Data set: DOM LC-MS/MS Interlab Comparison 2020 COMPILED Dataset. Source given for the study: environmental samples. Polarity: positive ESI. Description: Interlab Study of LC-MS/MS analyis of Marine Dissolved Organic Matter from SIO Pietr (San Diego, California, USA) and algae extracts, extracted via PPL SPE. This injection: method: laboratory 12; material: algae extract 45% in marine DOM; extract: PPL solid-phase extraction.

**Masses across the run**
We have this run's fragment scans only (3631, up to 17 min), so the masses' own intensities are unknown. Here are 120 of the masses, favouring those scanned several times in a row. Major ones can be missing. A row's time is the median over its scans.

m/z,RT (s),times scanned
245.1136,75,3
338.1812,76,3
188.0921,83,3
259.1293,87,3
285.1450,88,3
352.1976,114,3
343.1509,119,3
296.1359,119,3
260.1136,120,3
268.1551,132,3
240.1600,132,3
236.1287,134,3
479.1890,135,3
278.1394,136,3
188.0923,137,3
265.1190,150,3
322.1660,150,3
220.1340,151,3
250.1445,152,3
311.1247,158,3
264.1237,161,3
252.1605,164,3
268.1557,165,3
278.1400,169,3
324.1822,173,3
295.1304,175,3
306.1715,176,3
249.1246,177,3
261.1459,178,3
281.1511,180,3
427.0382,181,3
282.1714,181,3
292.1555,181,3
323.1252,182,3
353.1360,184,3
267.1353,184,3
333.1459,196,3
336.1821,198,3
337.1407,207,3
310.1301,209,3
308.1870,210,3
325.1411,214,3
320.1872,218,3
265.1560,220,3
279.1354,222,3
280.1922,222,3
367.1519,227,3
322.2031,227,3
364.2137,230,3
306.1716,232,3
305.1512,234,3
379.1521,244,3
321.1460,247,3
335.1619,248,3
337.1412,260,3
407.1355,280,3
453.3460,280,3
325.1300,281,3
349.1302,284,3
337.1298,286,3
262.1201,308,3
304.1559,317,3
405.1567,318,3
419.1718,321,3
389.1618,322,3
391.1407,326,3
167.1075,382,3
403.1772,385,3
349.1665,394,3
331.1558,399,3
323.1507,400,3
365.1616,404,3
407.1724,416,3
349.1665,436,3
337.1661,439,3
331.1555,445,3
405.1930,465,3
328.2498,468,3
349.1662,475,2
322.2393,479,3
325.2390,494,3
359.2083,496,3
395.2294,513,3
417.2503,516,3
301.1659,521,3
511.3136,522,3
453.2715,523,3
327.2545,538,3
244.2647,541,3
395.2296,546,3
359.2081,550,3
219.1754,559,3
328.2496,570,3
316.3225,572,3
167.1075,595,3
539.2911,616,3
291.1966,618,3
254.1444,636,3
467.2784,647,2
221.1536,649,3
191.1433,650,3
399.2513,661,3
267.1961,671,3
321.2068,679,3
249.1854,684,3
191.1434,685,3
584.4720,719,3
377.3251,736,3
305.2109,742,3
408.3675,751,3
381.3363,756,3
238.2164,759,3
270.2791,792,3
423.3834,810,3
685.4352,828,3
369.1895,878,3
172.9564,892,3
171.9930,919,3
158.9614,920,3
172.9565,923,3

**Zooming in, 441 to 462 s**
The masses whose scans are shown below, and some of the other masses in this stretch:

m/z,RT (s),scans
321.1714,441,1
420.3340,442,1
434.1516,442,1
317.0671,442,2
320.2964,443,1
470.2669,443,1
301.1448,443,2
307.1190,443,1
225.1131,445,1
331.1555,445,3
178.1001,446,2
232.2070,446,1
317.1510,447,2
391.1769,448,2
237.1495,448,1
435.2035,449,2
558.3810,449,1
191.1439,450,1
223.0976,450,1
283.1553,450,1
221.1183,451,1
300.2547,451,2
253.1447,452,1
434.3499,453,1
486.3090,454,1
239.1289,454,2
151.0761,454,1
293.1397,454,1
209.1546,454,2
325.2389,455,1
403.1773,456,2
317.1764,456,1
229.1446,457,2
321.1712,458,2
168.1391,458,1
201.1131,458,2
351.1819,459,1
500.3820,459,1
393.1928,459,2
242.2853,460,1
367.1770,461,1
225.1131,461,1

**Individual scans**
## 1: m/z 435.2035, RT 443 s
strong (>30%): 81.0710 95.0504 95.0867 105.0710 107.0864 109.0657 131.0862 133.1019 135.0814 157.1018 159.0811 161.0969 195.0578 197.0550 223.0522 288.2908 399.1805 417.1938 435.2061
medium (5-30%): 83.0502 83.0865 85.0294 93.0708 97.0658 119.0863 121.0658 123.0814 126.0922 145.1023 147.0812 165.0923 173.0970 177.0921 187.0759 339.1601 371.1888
Ion C23H31O8+, likely [M+H]+ of C23H30O8; structure open. Confidence 0.84.
Peak formulas, by exact mass:
  435.2061: precursor
  417.1938: C23H29O7+
  399.1805: C23H27O6+
  371.1888: C22H27O5+
  339.1601: C21H23O4+
  187.0759: C12H11O2+
  177.0921: C11H13O2+
  173.0970: C12H13O+
  165.0923: C10H13O2+
  161.0969: C11H13O+
  159.0811: C11H11O+
  157.1018: C12H13+
  147.0812: C10H11O+
  145.1023: C11H13+
  131.0862: C10H11+
  121.0658: C8H9O+
  119.0863: C9H11+
  109.0657: C7H9O+
  107.0864: C8H11+
  105.0710: C8H9+
  97.0658: C6H9O+
  95.0867: C7H11+
  95.0504: C6H7O+
  93.0708: C7H9+
  85.0294: C4H5O2+
  83.0865: C6H11+
  83.0502: C5H7O+
  81.0710: C6H9+

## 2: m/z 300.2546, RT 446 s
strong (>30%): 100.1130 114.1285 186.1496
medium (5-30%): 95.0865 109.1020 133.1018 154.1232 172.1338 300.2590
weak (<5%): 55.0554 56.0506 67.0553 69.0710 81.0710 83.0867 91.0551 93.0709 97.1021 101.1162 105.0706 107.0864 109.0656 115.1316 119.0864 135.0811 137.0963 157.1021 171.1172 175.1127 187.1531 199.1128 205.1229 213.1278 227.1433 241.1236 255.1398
The ion is C17H34NO3+. Confidence 0.97.
Peak formulas, by exact mass:
  186.1496: C10H20NO2+
  172.1338: C9H18NO2+
  154.1232: C9H16NO+
  119.0864: C9H11+
  114.1285: C7H16N+
  109.1020: C8H13+
  100.1130: C6H14N+
  95.0865: C7H11+
  55.0554: C4H7+

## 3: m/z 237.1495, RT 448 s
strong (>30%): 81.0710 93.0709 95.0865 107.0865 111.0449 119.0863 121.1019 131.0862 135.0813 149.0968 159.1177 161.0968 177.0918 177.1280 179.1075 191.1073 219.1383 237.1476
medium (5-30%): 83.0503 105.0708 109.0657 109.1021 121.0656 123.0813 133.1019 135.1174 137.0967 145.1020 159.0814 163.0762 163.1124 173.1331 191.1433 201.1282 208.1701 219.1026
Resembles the [M+H-2H2O]+ spectrum of Dihydroartemisinin (CC1CCC2C(C)C(O)OC3OC4(C)CCC1C32OO4, m/z 249.1485); the precursor differs by -C. Ion formula C14H21O3+. Treat the relationship as a lead only.
Peak formulas, by exact mass:
  237.1476: precursor
  219.1383: C14H19O2+
  201.1282: C14H17O+
  191.1433: C13H19O+
  191.1073: C12H15O2+
  179.1075: C11H15O2+
  177.1280: C12H17O+
  173.1331: C13H17+
  163.1124: C11H15O+
  161.0968: C11H13O+
  159.1177: C12H15+
  149.0968: C10H13O+
  145.1020: C11H13+
  137.0967: C9H13O+
  135.1174: C10H15+
  131.0862: C10H11+
  121.0656: C8H9O+
  119.0863: C9H11+
  109.1021: C8H13+
  109.0657: C7H9O+
  107.0865: C8H11+
  105.0708: C8H9+
  95.0865: C7H11+
  93.0709: C7H9+
  83.0503: C5H7O+
  81.0710: C6H9+

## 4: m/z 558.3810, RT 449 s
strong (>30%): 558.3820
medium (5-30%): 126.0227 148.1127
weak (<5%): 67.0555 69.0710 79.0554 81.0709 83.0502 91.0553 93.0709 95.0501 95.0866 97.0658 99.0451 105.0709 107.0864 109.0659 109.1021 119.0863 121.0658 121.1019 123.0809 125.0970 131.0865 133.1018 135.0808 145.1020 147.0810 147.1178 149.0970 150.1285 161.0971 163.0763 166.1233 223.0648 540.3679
Fragments with one fitting formula: 150.1285 C10H16N+, 148.1127 C10H14N+, 147.1178 C11H15+, 145.1020 C11H13+, 131.0865 C10H11+, 125.0970 C8H13O+, 121.0658 C8H9O+, 119.0863 C9H11+, 109.1021 C8H13+, 109.0659 C7H9O+, 107.0864 C8H11+, 105.0709 C8H9+, 99.0451 C5H7O2+, 97.0658 C6H9O+, 95.0866 C7H11+, 95.0501 C6H7O+, 93.0709 C7H9+, 91.0553 C7H7+, 83.0502 C5H7O+, 81.0709 C6H9+, 79.0554 C6H7+, 69.0710 C5H9+, 67.0555 C5H7+. Candidate ion formulas, none certain: C26H57NO9P+ 0.15.

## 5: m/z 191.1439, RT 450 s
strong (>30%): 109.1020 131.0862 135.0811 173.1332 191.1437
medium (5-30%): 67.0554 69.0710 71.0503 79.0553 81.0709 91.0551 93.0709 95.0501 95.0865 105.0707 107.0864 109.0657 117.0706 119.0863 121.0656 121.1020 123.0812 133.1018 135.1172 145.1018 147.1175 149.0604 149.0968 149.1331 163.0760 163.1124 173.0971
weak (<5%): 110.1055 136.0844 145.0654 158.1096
The ion is C13H19O+. Confidence 1.00.
Peak formulas, by exact mass:
  191.1437: precursor
  173.1332: C13H17+
  163.1124: C11H15O+
  149.1331: C11H17+
  149.0968: C10H13O+
  147.1175: C11H15+
  145.1018: C11H13+
  135.1172: C10H15+
  131.0862: C10H11+
  121.0656: C8H9O+
  119.0863: C9H11+
  117.0706: C9H9+
  109.1020: C8H13+
  109.0657: C7H9O+
  107.0864: C8H11+
  105.0707: C8H9+
  95.0865: C7H11+
  95.0501: C6H7O+
  93.0709: C7H9+
  91.0551: C7H7+
  81.0709: C6H9+
  79.0553: C6H7+
  71.0503: C4H7O+
  69.0710: C5H9+
  67.0554: C5H7+

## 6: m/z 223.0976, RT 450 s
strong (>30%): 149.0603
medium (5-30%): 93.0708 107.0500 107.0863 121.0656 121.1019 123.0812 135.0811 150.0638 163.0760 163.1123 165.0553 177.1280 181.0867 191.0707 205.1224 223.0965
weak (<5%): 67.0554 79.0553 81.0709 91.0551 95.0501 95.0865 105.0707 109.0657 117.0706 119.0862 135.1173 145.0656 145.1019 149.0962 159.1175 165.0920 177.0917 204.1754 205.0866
The ion is C12H15O4+. Confidence 1.00.
Peak formulas, by exact mass:
  223.0965: precursor
  205.0866: C12H13O3+
  191.0707: C11H11O3+
  181.0867: C10H13O3+
  177.0917: C11H13O2+
  165.0553: C9H9O3+
  163.0760: C10H11O2+
  149.0962: C10H13O+
  149.0603: C9H9O2+
  121.0656: C8H9O+
  107.0863: C8H11+
  107.0500: C7H7O+
  95.0865: C7H11+
  93.0708: C7H9+
  79.0553: C6H7+

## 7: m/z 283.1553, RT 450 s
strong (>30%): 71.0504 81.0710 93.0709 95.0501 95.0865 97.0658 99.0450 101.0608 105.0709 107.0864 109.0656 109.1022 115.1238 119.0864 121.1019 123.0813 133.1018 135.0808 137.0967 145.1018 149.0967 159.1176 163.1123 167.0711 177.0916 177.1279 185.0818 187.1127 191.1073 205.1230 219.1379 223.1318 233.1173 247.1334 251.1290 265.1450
Ion C15H23O5+, likely [M+H]+ of C15H22O5; structure open. Confidence 0.88.
Peak formulas, by exact mass:
  265.1450: C15H21O4+
  251.1290: C14H19O4+
  247.1334: C15H19O3+
  233.1173: C14H17O3+
  205.1230: C13H17O2+
  191.1073: C12H15O2+
  187.1127: C13H15O+
  185.0818: C9H13O4+
  177.1279: C12H17O+
  177.0916: C11H13O2+
  167.0711: C9H11O3+
  163.1123: C11H15O+
  159.1176: C12H15+
  149.0967: C10H13O+
  145.1018: C11H13+
  137.0967: C9H13O+
  119.0864: C9H11+
  109.1022: C8H13+
  109.0656: C7H9O+
  107.0864: C8H11+
  105.0709: C8H9+
  101.0608: C5H9O2+
  99.0450: C5H7O2+
  97.0658: C6H9O+
  95.0865: C7H11+
  95.0501: C6H7O+
  93.0709: C7H9+
  81.0710: C6H9+
  71.0504: C4H7O+
Chance of each structure for C15H22O5 [M+H]+:
  CC1CCC2C(C)(C=O)OC3OC4(C)CCC1C32OO4, p=0.10
  artemisinin, CC1CCC2C(C)C(=O)OC3OC4(C)CCC1C32OO4, p=0.10
  CC1CCC2CC(=O)OC3(C)OC4(C)CCC1C23OO4, p=0.04
  CC1CCC23OOC(C)(O2)C2OC3(C1)C(C)C(=O)C2C, p=0.04
  other, p=0.72

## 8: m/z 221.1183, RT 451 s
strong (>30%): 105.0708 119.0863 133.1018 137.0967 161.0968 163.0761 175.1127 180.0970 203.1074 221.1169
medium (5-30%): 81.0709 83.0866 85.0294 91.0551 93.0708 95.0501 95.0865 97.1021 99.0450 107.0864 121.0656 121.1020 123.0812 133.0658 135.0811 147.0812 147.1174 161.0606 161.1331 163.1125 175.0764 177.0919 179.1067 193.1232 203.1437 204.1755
Neutral losses: H2O to 203.1074, C2H2O to 179.1067, CH2O2 to 175.1127, C2H4O2 to 161.0968. Fragments with one fitting formula: 161.1331 C12H17+, 147.1174 C11H15+, 119.0863 C9H11+, 107.0864 C8H11+, 105.0708 C8H9+, 99.0450 C5H7O2+, 97.1021 C7H13+, 95.0865 C7H11+, 95.0501 C6H7O+, 93.0708 C7H9+, 91.0551 C7H7+, 85.0294 C4H5O2+, 83.0866 C6H11+, 81.0709 C6H9+. Commonly read as 91.0551 (benzyl or tropylium), though other structures fit.

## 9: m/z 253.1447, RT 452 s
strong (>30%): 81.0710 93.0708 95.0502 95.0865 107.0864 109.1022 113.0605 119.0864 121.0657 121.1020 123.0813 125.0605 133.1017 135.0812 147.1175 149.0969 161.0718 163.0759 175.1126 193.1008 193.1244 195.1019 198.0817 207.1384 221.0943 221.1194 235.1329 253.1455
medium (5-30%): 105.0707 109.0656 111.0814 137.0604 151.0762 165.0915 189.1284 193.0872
The ion is C14H21O4+. Confidence 1.00.
Peak formulas, by exact mass:
  253.1455: precursor
  235.1329: C14H19O3+
  221.1194: C13H17O3+
  207.1384: C13H19O2+
  195.1019: C11H15O3+
  193.1244: C12H17O2+
  193.0872: C11H13O3+
  189.1284: C13H17O+
  175.1126: C12H15O+
  165.0915: C10H13O2+
  163.0759: C10H11O2+
  151.0762: C9H11O2+
  149.0969: C10H13O+
  147.1175: C11H15+
  137.0604: C8H9O2+
  125.0605: C7H9O2+
  121.0657: C8H9O+
  119.0864: C9H11+
  113.0605: C6H9O2+
  111.0814: C7H11O+
  109.1022: C8H13+
  109.0656: C7H9O+
  107.0864: C8H11+
  105.0707: C8H9+
  95.0865: C7H11+
  95.0502: C6H7O+
  93.0708: C7H9+
  81.0710: C6H9+

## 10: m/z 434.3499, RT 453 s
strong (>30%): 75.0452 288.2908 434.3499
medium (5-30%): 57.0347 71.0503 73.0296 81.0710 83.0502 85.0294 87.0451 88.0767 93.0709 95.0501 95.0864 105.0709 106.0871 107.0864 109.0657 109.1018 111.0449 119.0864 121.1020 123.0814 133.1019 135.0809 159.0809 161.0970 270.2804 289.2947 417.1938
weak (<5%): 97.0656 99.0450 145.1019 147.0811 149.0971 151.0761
Neutral losses: C6H10O4 to 288.2908. Candidate ion formulas, none certain: C23H48NO6+ 0.74. Under C23H48NO6+: assigned ions: 288.2908 C17H38NO2+, 270.2804 C17H36NO+, 161.0970 C11H13O+, 159.0809 C11H11O+, 151.0761 C9H11O2+, 149.0971 C10H13O+, 147.0811 C10H11O+, 145.1019 C11H13+, 119.0864 C9H11+, 111.0449 C6H7O2+, 109.1018 C8H13+, 109.0657 C7H9O+, 107.0864 C8H11+, 105.0709 C8H9+, 99.0450 C5H7O2+, 97.0656 C6H9O+, 95.0864 C7H11+, 95.0501 C6H7O+, 93.0709 C7H9+, 87.0451 C4H7O2+, 85.0294 C4H5O2+, 83.0502 C5H7O+, 81.0710 C6H9+, 75.0452 C3H7O2+, 73.0296 C3H5O2+, 71.0503 C4H7O+, 57.0347 C3H5O+.

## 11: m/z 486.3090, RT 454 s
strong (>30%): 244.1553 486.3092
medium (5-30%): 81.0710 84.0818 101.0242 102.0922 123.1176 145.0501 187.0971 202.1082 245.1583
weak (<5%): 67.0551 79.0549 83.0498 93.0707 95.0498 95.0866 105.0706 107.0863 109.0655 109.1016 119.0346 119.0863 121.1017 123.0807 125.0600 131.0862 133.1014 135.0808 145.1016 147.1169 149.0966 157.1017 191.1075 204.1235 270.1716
Best ion formula, uncertain: C25H44NO8+. Confidence 0.73.
Peak formulas, by exact mass:
  486.3092: precursor
  244.1553: C12H22NO4+
  202.1082: C9H16NO4+
  187.0971: C9H15O4+
  145.0501: C6H9O4+
  123.1176: C9H15+
  119.0863: C9H11+
  119.0346: C4H7O4+
  102.0922: C5H12NO+
  101.0242: C4H5O3+
  95.0866: C7H11+
  84.0818: C5H10N+
  81.0710: C6H9+
Chance of each structure for C25H43NO8 [M+H]+:
  CC(C)OC(=O)CCC(=O)OCCN1C(C)(C)CC(OC(=O)CCC(=O)OC(C)C)CC1(C)C (in silico), p=0.11
  other, p=0.89

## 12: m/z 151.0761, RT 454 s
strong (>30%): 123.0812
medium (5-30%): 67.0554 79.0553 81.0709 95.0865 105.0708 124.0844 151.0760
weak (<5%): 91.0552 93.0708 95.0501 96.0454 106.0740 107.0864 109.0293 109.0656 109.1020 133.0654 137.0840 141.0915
The ion is C9H11O2+. Confidence 1.00.
Peak formulas, by exact mass:
  151.0760: precursor
  105.0708: C8H9+
  95.0865: C7H11+
  81.0709: C6H9+
  79.0553: C6H7+
  67.0554: C5H7+

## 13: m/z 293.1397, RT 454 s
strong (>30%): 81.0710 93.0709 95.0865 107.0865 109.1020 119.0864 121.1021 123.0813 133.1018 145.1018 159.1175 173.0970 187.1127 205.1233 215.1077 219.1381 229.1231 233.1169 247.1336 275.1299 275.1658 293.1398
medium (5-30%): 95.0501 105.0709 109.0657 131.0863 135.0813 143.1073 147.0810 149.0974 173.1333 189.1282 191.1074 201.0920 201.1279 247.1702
The ion is C16H21O5+. Confidence 0.98.
Peak formulas, by exact mass:
  293.1398: precursor
  275.1299: C16H19O4+
  247.1336: C15H19O3+
  229.1231: C15H17O2+
  219.1381: C14H19O2+
  215.1077: C14H15O2+
  205.1233: C13H17O2+
  201.1279: C14H17O+
  201.0920: C13H13O2+
  191.1074: C12H15O2+
  189.1282: C13H17O+
  187.1127: C13H15O+
  173.1333: C13H17+
  173.0970: C12H13O+
  159.1175: C12H15+
  149.0974: C10H13O+
  147.0810: C10H11O+
  145.1018: C11H13+
  143.1073: C8H15O2+
  131.0863: C10H11+
  119.0864: C9H11+
  109.1020: C8H13+
  109.0657: C7H9O+
  107.0865: C8H11+
  105.0709: C8H9+
  95.0865: C7H11+
  95.0501: C6H7O+
  93.0709: C7H9+
  81.0710: C6H9+
Chance of each structure for C16H20O5 [M+H]+:
  CC1C2(C)C(=O)OCC2(C)C23CC4OC4(C)C12CC(=O)O3, p=0.06
  C#CC1C(=O)OC2OC3(C)CCC4C(C)CCC1C24OO3, p=0.04
  other, p=0.90

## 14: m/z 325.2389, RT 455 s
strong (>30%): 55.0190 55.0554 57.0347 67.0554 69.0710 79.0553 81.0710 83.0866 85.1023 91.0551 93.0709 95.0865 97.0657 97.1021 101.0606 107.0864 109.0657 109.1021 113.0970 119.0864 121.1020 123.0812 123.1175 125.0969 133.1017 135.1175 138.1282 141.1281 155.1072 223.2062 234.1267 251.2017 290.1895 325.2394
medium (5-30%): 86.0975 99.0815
Fragments with one fitting formula: 138.1282 C9H16N+, 135.1175 C10H15+, 123.1175 C9H15+, 119.0864 C9H11+, 113.0970 C7H13O+, 109.1021 C8H13+, 109.0657 C7H9O+, 107.0864 C8H11+, 101.0606 C5H9O2+, 99.0815 C6H11O+, 97.1021 C7H13+, 97.0657 C6H9O+, 95.0865 C7H11+, 93.0709 C7H9+, 91.0551 C7H7+, 86.0975 C5H12N+, 85.1023 C6H13+, 83.0866 C6H11+, 81.0710 C6H9+, 79.0553 C6H7+, 69.0710 C5H9+, 67.0554 C5H7+, 57.0347 C3H5O+, 55.0554 C4H7+, 55.0190 C3H3O+. Commonly read as 91.0551 (benzyl or tropylium), 86.0975 (leucine or isoleucine immonium), though other structures fit.

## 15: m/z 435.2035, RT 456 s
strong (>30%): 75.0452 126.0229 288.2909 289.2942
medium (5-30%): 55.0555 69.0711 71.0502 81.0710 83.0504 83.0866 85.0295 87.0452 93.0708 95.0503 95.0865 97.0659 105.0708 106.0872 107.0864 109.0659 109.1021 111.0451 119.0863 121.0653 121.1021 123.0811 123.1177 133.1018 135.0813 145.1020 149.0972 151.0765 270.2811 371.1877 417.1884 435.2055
Best ion formula, uncertain: C23H31O8+. Confidence 0.56.
Peak formulas, by exact mass:
  435.2055: precursor
  371.1877: C22H27O5+
  151.0765: C9H11O2+
  149.0972: C10H13O+
  145.1020: C11H13+
  123.1177: C9H15+
  121.0653: C8H9O+
  119.0863: C9H11+
  111.0451: C6H7O2+
  109.1021: C8H13+
  109.0659: C7H9O+
  107.0864: C8H11+
  105.0708: C8H9+
  97.0659: C6H9O+
  95.0865: C7H11+
  95.0503: C6H7O+
  93.0708: C7H9+
  87.0452: C4H7O2+
  85.0295: C4H5O2+
  83.0866: C6H11+
  83.0504: C5H7O+
  81.0710: C6H9+
  75.0452: C3H7O2+
  71.0502: C4H7O+
  69.0711: C5H9+
  55.0555: C4H7+

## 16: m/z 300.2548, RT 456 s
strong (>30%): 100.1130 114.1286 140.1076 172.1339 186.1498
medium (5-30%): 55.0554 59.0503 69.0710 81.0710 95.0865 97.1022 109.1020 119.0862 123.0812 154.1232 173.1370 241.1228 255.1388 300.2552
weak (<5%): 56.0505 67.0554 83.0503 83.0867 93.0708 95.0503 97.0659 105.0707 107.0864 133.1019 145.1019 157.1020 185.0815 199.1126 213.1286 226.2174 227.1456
Best ion formula, uncertain: C17H34NO3+. Confidence 0.82.
Peak formulas, by exact mass:
  300.2552: precursor
  186.1498: C10H20NO2+
  172.1339: C9H18NO2+
  154.1232: C9H16NO+
  140.1076: C8H14NO+
  119.0862: C9H11+
  114.1286: C7H16N+
  109.1020: C8H13+
  107.0864: C8H11+
  105.0707: C8H9+
  100.1130: C6H14N+
  97.1022: C7H13+
  95.0865: C7H11+
  95.0503: C6H7O+
  93.0708: C7H9+
  83.0503: C5H7O+
  81.0710: C6H9+
  69.0710: C5H9+
  59.0503: C3H7O+
  55.0554: C4H7+

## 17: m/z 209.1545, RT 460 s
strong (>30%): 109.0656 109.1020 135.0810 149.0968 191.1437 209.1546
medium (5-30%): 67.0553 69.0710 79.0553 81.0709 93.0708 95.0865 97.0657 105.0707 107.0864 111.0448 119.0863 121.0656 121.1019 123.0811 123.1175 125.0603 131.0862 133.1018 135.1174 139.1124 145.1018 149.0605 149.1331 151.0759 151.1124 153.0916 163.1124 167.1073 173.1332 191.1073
The ion is C13H21O2+. Confidence 1.00.
Peak formulas, by exact mass:
  209.1546: precursor
  191.1437: C13H19O+
  173.1332: C13H17+
  167.1073: C10H15O2+
  163.1124: C11H15O+
  153.0916: C9H13O2+
  151.1124: C10H15O+
  151.0759: C9H11O2+
  149.1331: C11H17+
  149.0968: C10H13O+
  145.1018: C11H13+
  139.1124: C9H15O+
  135.1174: C10H15+
  131.0862: C10H11+
  125.0603: C7H9O2+
  123.1175: C9H15+
  121.0656: C8H9O+
  119.0863: C9H11+
  111.0448: C6H7O2+
  109.1020: C8H13+
  109.0656: C7H9O+
  107.0864: C8H11+
  105.0707: C8H9+
  97.0657: C6H9O+
  95.0865: C7H11+
  93.0708: C7H9+
  81.0709: C6H9+
  79.0553: C6H7+
  69.0710: C5H9+
  67.0553: C5H7+

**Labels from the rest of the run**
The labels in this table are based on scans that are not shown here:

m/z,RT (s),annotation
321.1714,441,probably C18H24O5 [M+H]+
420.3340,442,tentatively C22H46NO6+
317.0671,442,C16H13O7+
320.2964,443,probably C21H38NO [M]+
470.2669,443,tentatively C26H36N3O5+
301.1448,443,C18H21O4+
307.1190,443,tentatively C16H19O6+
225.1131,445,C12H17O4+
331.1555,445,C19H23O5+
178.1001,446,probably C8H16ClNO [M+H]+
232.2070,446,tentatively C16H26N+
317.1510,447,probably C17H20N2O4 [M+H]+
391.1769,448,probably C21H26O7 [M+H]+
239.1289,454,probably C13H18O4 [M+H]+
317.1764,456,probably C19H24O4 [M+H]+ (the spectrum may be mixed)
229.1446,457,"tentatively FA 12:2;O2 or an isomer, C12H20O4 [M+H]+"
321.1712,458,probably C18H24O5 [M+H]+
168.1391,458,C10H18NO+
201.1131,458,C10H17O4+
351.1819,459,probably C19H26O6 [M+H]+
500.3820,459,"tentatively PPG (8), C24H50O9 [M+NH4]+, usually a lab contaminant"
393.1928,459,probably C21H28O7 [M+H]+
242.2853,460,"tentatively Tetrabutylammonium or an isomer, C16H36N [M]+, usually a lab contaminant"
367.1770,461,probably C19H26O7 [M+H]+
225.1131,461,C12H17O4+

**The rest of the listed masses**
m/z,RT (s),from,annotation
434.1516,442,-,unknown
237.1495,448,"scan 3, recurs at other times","C14H21O3+ (perhaps background, or a peak's tail)"
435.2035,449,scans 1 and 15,probably C23H30O8 [M+H]+
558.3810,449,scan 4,unknown
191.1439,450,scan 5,C13H19O+
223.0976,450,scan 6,C12H15O4+
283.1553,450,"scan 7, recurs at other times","probably C15H22O5 [M+H]+ (perhaps background, or a peak's tail)"
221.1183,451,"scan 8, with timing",probably [M+H-H2O]+ of the molecule that gives 239.1289 (C13H18O4)
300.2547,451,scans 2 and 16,C17H34NO3+
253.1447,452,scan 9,C14H21O4+
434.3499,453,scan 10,unknown
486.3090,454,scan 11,tentatively C25H44NO8+
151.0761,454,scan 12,C9H11O2+
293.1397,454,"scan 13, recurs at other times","C16H21O5+ (perhaps background, or a peak's tail)"
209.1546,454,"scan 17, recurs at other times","C13H21O2+ (perhaps background, or a peak's tail)"
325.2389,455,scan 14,unknown
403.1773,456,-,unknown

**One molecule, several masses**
- At 454 s, 2 masses probably come from one molecule, C13H18O4: 239.1289 [M+H]+ and 221.1183 [M+H-H2O]+.